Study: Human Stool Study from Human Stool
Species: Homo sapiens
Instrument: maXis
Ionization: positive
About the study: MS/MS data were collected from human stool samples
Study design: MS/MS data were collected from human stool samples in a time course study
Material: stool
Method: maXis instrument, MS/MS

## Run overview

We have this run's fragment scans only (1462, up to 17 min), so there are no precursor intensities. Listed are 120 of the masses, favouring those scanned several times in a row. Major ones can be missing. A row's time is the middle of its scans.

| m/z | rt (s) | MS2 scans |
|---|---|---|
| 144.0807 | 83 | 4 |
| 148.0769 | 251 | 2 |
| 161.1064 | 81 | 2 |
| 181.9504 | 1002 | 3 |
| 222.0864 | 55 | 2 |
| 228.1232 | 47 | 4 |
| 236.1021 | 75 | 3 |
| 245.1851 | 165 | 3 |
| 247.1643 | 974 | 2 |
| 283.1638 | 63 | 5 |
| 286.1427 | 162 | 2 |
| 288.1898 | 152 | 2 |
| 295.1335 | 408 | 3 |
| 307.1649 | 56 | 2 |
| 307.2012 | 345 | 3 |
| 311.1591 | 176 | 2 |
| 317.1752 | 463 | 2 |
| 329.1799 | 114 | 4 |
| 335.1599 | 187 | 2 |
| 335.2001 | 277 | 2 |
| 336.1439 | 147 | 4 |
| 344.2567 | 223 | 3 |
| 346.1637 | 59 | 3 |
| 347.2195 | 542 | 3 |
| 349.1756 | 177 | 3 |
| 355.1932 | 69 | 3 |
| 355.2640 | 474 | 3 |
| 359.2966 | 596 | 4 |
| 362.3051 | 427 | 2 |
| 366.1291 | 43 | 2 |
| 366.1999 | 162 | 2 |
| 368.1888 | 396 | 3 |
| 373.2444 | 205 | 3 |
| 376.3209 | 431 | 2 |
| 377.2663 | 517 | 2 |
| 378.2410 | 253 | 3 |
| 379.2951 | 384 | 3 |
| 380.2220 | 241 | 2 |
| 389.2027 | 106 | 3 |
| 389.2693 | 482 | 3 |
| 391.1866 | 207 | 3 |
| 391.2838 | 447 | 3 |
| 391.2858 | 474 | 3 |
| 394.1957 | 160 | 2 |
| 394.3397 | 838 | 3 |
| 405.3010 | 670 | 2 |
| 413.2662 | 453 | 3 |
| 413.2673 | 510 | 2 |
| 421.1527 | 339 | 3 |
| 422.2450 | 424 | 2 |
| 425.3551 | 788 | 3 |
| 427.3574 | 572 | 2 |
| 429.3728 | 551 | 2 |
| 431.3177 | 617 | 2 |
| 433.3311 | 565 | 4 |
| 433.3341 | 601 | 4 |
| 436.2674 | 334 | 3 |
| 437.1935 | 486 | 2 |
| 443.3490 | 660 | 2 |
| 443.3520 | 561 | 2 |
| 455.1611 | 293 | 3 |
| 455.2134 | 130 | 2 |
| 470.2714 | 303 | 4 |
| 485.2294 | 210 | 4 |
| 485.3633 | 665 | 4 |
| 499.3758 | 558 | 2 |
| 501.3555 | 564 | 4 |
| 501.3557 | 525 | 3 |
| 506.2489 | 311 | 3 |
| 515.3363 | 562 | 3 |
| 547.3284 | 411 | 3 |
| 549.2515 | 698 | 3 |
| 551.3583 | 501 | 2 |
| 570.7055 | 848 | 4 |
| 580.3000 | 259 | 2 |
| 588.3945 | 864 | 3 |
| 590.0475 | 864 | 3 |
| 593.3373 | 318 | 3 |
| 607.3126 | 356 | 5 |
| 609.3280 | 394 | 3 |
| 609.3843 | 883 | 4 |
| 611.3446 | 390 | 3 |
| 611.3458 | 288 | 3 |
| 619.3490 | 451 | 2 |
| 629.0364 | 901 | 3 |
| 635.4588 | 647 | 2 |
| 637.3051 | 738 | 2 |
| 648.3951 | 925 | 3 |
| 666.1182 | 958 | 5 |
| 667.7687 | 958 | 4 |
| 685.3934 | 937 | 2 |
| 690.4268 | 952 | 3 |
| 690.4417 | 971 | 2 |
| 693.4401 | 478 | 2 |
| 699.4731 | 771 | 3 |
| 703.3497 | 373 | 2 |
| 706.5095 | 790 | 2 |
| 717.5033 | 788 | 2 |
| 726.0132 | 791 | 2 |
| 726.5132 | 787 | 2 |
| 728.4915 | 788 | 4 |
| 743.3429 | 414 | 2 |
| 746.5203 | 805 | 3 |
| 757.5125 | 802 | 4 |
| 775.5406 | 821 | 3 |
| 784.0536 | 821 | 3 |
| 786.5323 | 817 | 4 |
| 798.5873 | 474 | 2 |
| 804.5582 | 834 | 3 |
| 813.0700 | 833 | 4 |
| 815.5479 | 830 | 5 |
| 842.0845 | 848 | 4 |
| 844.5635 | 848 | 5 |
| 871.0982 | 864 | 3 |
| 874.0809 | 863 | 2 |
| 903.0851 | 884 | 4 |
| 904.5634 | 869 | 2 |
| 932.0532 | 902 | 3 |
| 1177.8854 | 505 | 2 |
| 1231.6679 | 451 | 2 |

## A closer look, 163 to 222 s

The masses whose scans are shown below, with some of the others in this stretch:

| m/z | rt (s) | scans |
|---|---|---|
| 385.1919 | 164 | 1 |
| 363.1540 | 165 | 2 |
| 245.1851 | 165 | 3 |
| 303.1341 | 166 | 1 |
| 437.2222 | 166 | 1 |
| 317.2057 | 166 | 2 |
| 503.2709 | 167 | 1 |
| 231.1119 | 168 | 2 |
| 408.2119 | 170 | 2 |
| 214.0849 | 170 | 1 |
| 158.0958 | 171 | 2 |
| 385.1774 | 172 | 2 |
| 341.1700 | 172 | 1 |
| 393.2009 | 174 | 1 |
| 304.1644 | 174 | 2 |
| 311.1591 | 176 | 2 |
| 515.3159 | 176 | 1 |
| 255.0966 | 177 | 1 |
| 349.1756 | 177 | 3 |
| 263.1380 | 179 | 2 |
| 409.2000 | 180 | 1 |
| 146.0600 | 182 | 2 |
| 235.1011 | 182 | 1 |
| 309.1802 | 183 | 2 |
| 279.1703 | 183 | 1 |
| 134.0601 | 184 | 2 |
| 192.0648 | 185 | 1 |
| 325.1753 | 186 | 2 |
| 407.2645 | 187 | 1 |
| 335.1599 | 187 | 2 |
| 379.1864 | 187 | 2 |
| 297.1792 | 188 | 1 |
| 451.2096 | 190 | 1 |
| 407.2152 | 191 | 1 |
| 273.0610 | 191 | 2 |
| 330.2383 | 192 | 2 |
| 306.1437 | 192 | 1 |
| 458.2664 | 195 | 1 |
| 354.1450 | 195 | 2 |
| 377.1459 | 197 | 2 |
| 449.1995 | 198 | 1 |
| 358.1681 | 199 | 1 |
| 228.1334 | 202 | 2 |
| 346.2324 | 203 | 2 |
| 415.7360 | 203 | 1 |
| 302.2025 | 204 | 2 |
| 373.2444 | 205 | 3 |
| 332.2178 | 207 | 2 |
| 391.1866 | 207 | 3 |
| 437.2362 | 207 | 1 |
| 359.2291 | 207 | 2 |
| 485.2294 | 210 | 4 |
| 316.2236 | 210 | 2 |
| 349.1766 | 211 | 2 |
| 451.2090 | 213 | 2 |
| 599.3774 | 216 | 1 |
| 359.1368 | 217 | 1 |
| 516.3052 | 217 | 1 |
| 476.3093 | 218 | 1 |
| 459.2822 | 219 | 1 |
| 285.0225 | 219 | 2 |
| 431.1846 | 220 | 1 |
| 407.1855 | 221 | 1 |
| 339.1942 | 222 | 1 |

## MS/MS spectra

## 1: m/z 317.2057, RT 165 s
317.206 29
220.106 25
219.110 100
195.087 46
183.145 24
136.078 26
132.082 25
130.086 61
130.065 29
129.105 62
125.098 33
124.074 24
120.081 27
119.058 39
Fragments with one fitting formula: 132.082 C9H10N+, 130.065 C9H8N+, 120.081 C8H10N+.

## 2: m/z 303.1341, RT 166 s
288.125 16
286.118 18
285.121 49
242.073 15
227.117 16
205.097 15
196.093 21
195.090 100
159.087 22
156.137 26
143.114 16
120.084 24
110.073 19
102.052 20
Tentative composition C16H19N2O4+. The call may need more than this one scan.

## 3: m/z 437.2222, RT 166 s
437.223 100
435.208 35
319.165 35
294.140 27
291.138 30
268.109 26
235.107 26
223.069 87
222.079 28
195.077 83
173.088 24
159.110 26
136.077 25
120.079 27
Not annotated.

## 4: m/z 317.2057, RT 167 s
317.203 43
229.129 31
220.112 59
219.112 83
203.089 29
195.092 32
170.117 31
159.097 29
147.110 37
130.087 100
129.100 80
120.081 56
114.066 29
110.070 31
Fragments with one fitting formula: 130.087 C6H12NO2+, 120.081 C8H10N+.

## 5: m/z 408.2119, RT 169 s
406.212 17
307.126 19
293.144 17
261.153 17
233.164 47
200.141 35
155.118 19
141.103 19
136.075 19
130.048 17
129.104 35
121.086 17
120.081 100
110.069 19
Tentative composition C20H30N3O6+. This scan alone may not settle the call.
Annotated peaks: 233.164 = C14H21N2O+ | 155.118 = C8H15N2O+ | 141.103 = C7H13N2O+ | 136.075 = C8H10NO+ | 120.081 = C8H10N+
Candidates for C20H29N3O6 [M+H]+, with the chance of each: Phe-Leu-Glu, CC(C)CC(NC(=O)C(N)Cc1ccccc1)C(=O)NC(CCC(=O)O)C(=O)O, p=14% | Phe-Ile-Glu, CCC(C)C(NC(=O)C(N)Cc1ccccc1)C(=O)NC(CCC(=O)O)C(=O)O, p=5% | Phe-Glu-Leu, CC(C)CC(NC(=O)C(CCC(=O)O)NC(=O)C(N)Cc1ccccc1)C(=O)O, p=3% | something else, p=78%

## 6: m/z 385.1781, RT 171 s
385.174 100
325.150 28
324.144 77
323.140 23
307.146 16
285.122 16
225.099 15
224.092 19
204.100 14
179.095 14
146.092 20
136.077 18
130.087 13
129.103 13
Fragments with one fitting formula: 146.092 C5H12N3O2+, 136.077 C8H10NO+, 129.103 C6H13N2O+.

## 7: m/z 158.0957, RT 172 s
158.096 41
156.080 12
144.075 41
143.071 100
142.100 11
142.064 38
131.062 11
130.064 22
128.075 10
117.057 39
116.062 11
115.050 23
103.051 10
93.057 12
Tentative composition C11H12N+. This scan alone may not settle the call. Much of the strong signal is not assigned to this ion.

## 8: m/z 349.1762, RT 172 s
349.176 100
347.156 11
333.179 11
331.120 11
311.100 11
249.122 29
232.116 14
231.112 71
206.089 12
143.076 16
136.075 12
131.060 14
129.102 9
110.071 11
Fragments with one fitting formula: 131.060 C8H7N2+. Candidate ion formulas, none certain: C18H25N2O5+ 0.17.

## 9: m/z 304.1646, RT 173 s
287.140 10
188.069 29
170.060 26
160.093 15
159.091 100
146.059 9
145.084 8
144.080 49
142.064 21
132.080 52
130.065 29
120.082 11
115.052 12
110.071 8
Tentatively tryptophylvaline, CC(C)C(NC(=O)C(N)Cc1c[nH]c2ccccc12)C(=O)O or a related isomer (C16H21N3O3, [M+H]+).
Annotated peaks: 287.140 = C16H19N2O3+ (NH3 lost) | 170.060 = C11H8NO+ | 159.091 = C10H11N2+ | 144.080 = C10H10N+ | 132.080 = C9H10N+ | 130.065 = C9H8N+ | 120.082 = C8H10N+ | 110.071 = C5H8N3+

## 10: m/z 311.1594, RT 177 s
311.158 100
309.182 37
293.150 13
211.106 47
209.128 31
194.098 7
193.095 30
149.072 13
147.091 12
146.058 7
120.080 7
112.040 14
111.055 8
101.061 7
Fragments with one fitting formula: 147.091 C9H11N2+, 120.080 C8H10N+, 112.040 C5H6NO2+, 111.055 C5H7N2O+.

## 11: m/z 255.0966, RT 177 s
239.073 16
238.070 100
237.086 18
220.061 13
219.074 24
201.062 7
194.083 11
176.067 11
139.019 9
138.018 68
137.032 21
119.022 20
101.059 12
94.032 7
Ion formula C11H15N2O5+; adduct and structure open.
Annotated peaks: 238.070 = C11H12NO5+ (NH3 lost) | 237.086 = C11H13N2O4+ (H2O lost) | 220.061 = C11H10NO4+ (H2O + NH3 lost) | 138.018 = C6H4NO3+ | 101.059 = C5H9O2+

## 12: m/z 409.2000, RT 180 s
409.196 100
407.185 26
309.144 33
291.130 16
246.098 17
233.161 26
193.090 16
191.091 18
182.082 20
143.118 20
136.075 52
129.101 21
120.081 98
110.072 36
Fragments with one fitting formula: 120.081 C8H10N+.

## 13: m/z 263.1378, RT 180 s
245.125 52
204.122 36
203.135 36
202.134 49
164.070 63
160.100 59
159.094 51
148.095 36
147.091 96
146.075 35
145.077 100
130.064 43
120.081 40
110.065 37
Tentative composition C14H19N2O3+. This scan alone may not settle the call.

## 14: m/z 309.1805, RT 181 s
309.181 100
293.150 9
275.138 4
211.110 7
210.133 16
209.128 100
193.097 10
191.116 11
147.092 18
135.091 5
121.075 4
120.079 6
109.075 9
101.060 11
Tentative composition C16H25N2O4+. The call may need more than this one scan.
Annotated peaks: 309.181 = precursor | 293.150 = C15H21N2O4+ (CH4 lost) | 275.138 = C15H19N2O3+ | 209.128 = C11H17N2O2+ | 193.097 = C10H13N2O2+ | 147.092 = C9H11N2+ | 135.091 = C8H11N2+ | 121.075 = C7H9N2+ | 109.075 = C6H9N2+ | 101.060 = C5H9O2+

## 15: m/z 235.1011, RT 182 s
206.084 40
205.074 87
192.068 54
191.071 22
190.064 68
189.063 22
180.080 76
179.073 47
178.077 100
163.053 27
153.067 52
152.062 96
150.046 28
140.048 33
Unassigned.

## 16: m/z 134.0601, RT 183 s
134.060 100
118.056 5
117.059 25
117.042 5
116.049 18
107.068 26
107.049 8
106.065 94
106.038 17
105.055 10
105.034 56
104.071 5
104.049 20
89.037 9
Ion C8H8NO+, likely [M+H]+ of C8H7NO; structure open. This scan alone may not settle the call.
Annotated peaks: 134.060 = precursor | 116.049 = C8H6N+ (H2O lost) | 107.049 = C7H7O+ (HCN lost) | 106.065 = C7H8N+ (CO lost) | 105.034 = C7H5O+ (CH3N lost) | 104.049 = C7H6N+ (CH2O lost) | 89.037 = C7H5+ (CH3NO lost)
Candidates for C8H7NO [M+H]+, with the chance of each: 2-Oxindole, O=C1Cc2ccccc2N1, p=16% | 3-hydroxyindole, Oc1c[nH]c2ccccc12, p=4% | something else, p=80%

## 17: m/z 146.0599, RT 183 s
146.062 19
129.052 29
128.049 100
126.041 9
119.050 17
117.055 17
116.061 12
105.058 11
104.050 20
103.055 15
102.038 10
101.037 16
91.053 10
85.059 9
Ion formula C9H8NO+; adduct and structure open. May be an in-source fragment.
Annotated peaks: 128.049 = C9H6N+ (H2O lost) | 119.050 = C8H7O+ (HCN lost) | 105.058 = C7H7N+• | 104.050 = C7H6N+ (C2H2O lost) | 103.055 = C8H7+ (HNCO lost) | 101.037 = C8H5+ (CH3NO lost) | 91.053 = C7H7+ (C2HNO lost)

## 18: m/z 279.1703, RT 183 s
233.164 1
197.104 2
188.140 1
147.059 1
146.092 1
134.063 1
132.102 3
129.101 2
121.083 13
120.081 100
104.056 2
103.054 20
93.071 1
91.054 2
Ion formula C15H23N2O3+; adduct and structure open.
Annotated peaks: 120.081 = C8H10N+ | 103.054 = C8H7+

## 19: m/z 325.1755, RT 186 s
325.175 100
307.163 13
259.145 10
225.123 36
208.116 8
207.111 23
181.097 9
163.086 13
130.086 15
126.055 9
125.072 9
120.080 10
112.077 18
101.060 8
Ion C16H25N2O5+, likely [M+H]+ of C16H24N2O5; structure open. This scan alone may not settle the call.
Annotated peaks: 325.175 = precursor | 307.163 = C16H23N2O4+ (H2O lost) | 259.145 = C15H19N2O2+ | 225.123 = C11H17N2O3+ | 207.111 = C11H15N2O2+ | 181.097 = C9H13N2O2+ | 163.086 = C9H11N2O+ | 130.086 = C6H12NO2+ | 126.055 = C6H8NO2+ | 125.072 = C6H9N2O+ | 120.080 = C8H10N+ | 112.077 = C6H10NO+ | 101.060 = C5H9O2+

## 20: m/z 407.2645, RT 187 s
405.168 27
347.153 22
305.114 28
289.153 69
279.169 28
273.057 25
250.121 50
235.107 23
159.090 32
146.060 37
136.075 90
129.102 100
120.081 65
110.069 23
Fragments with one fitting formula: 120.081 C8H10N+.

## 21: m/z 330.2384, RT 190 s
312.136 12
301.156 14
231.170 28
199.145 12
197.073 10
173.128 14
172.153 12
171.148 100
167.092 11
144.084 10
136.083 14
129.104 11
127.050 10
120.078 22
Tentative composition C16H32N3O4+. This scan alone may not settle the call.

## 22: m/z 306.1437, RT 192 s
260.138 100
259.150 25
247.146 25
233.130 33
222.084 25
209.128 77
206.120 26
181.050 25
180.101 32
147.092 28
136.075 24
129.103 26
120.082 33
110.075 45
Losses from the precursor: CH2O2 to 260.138. Fragments with one fitting formula: 120.082 C8H10N+.

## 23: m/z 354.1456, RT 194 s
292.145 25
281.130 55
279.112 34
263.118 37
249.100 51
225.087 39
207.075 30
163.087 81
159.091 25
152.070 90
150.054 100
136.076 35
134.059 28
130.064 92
Ion C19H20N3O4+, likely [M+H]+ of C19H19N3O4; structure open.
Annotated peaks: 292.145 = C18H18N3O+ (CH2O3 lost) | 281.130 = C17H17N2O2+ (C2H3NO2 lost) | 279.112 = C17H15N2O2+ (C2H5NO2 lost) | 263.118 = C17H15N2O+ (C2H5NO3 lost) | 249.100 = C13H15NO4+• | 225.087 = C10H13N2O4+ | 207.075 = C10H11N2O3+ | 163.087 = C9H11N2O+ | 159.091 = C10H11N2+ | 152.070 = C8H10NO2+ | 150.054 = C8H8NO2+ | 136.076 = C8H10NO+ | 134.059 = C8H8NO+ | 130.064 = C9H8N+
Candidates for C19H19N3O4 [M+H]+, with the chance of each: Cc1ncc(CO)c(C2NC(C(=O)O)Cc3c2[nH]c2ccccc32)c1O, p=46% | Cc1ncc(CO)c(C=NC(Cc2c[nH]c3ccccc23)C(=O)O)c1O, p=9% | O=C(O)C1=CC(=CC=NC(Cc2c[nH]c3ccccc23)C(=O)O)CCN1, p=3% | something else, p=42%

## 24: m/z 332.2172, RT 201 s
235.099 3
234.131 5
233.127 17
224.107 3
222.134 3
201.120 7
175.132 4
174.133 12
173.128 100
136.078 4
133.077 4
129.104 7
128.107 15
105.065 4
Ion C15H30N3O5+, likely [M+H]+ of C15H29N3O5; structure open.
Annotated peaks: 233.127 = C13H17N2O2+ | 173.128 = C8H17N2O2+ | 133.077 = C8H9N2+ | 128.107 = C7H14NO+

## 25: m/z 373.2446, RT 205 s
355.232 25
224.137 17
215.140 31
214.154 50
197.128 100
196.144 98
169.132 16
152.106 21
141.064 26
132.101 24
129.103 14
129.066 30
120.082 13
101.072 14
Tentatively Gln-Ile-Leu, CCC(C)C(NC(=O)C(N)CCC(N)=O)C(=O)NC(CC(C)C)C(=O)O or a related isomer (C17H32N4O5, [M+H]+).
Annotated peaks: 355.232 = C17H31N4O4+ (H2O lost) | 215.140 = C10H19N2O3+ | 214.154 = C10H20N3O2+ | 197.128 = C10H17N2O2+ | 196.144 = C10H18N3O+ | 169.132 = C9H17N2O+ | 152.106 = C9H14NO+ | 129.103 = C6H13N2O+ | 129.066 = C5H9N2O2+ | 101.072 = C4H9N2O+

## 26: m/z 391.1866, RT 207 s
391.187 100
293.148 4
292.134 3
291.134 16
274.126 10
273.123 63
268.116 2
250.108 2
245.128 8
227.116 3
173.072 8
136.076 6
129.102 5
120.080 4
Losses from the precursor: C6H10O4 to 245.128. Fragments with one fitting formula: 136.076 C8H10NO+, 120.080 C8H10N+.

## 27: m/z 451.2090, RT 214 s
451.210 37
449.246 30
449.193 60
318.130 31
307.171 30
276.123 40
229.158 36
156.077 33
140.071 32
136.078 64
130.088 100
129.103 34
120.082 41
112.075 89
Fragments with one fitting formula: 120.082 C8H10N+.

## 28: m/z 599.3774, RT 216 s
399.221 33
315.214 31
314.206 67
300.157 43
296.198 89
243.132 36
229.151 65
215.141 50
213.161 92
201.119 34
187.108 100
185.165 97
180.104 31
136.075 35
Unassigned.

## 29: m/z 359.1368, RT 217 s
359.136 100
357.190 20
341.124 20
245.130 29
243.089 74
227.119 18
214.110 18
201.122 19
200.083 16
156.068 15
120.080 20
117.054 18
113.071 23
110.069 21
Losses from the precursor: H2O to 341.124. Fragments with one fitting formula: 117.054 C5H9O3+, 113.071 C5H9N2O+. Candidate ion formulas, none certain: C17H19N4O5+ 0.16.

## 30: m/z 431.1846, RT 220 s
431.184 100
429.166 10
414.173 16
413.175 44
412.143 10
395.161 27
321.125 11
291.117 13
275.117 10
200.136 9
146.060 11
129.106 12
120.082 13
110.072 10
Losses from the precursor: H2O to 413.175, 2 H2O to 395.161.

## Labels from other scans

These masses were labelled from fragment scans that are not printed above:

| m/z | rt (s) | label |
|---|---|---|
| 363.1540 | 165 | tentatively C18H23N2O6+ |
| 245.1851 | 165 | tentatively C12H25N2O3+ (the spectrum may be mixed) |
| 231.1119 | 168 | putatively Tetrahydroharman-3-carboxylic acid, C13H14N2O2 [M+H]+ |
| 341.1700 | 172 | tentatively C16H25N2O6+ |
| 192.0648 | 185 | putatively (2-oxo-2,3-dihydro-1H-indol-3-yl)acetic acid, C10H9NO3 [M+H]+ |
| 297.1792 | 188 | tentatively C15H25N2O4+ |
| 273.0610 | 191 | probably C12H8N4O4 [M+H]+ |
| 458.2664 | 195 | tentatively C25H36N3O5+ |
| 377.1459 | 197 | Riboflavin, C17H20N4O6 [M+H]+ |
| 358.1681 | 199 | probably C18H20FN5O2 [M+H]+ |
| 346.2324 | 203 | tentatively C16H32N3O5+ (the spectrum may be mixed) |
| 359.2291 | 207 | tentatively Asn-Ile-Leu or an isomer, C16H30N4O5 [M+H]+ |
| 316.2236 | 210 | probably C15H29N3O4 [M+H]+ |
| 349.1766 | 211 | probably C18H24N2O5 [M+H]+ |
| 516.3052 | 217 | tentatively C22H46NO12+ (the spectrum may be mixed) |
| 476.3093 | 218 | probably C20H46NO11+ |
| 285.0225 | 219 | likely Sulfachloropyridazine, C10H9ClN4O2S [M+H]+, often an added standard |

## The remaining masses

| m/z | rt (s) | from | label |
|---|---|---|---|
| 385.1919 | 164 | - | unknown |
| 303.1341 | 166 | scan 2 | tentatively C16H19N2O4+ |
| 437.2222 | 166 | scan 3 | unknown |
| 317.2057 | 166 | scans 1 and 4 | unknown |
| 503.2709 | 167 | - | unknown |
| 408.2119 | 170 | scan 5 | tentatively C20H30N3O6+ |
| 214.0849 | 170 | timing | probably [M+H-NH3]+ of the molecule that gives 231.1119 (putatively Tetrahydroharman-3-carboxylic acid) |
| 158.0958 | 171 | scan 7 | tentatively C11H12N+ (the spectrum may be mixed) |
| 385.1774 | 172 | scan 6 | unknown |
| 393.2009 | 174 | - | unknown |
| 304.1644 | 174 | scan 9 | tentatively tryptophylvaline or an isomer, C16H21N3O3 [M+H]+ |
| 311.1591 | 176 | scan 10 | unknown |
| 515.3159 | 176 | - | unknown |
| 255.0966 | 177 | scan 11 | C11H15N2O5+ |
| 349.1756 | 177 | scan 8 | unknown |
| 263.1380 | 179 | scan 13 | tentatively C14H19N2O3+ |
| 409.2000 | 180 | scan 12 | unknown |
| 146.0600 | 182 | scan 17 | C9H8NO+ |
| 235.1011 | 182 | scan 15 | unknown |
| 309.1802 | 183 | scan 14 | tentatively C16H25N2O4+ |
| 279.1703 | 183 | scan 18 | C15H23N2O3+ |
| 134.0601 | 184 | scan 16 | probably C8H7NO [M+H]+ |
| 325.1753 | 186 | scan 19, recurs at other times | probably C16H24N2O5 [M+H]+ (perhaps background, or a peak's tail) |
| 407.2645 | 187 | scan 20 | unknown |
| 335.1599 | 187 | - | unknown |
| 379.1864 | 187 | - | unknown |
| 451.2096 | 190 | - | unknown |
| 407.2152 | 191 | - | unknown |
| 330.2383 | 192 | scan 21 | tentatively C16H32N3O4+ |
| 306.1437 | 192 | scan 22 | unknown |
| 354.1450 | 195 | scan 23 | probably C19H19N3O4 [M+H]+ |
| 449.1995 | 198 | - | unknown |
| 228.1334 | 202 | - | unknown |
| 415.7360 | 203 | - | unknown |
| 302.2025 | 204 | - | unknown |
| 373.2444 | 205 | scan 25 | tentatively Gln-Ile-Leu or an isomer, C17H32N4O5 [M+H]+ |
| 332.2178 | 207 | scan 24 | probably C15H29N3O5 [M+H]+ |
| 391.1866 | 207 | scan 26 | unknown |
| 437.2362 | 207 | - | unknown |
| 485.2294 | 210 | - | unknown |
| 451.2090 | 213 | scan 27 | unknown |
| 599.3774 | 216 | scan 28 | unknown |
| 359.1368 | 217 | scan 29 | unknown |
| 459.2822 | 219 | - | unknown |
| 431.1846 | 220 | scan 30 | unknown |
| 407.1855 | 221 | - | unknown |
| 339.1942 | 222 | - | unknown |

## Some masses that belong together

- At 168 s, 2 masses probably come from one molecule, putatively Tetrahydroharman-3-carboxylic acid (C13H14N2O2): 231.1119 [M+H]+ and 214.0849 [M+H-NH3]+.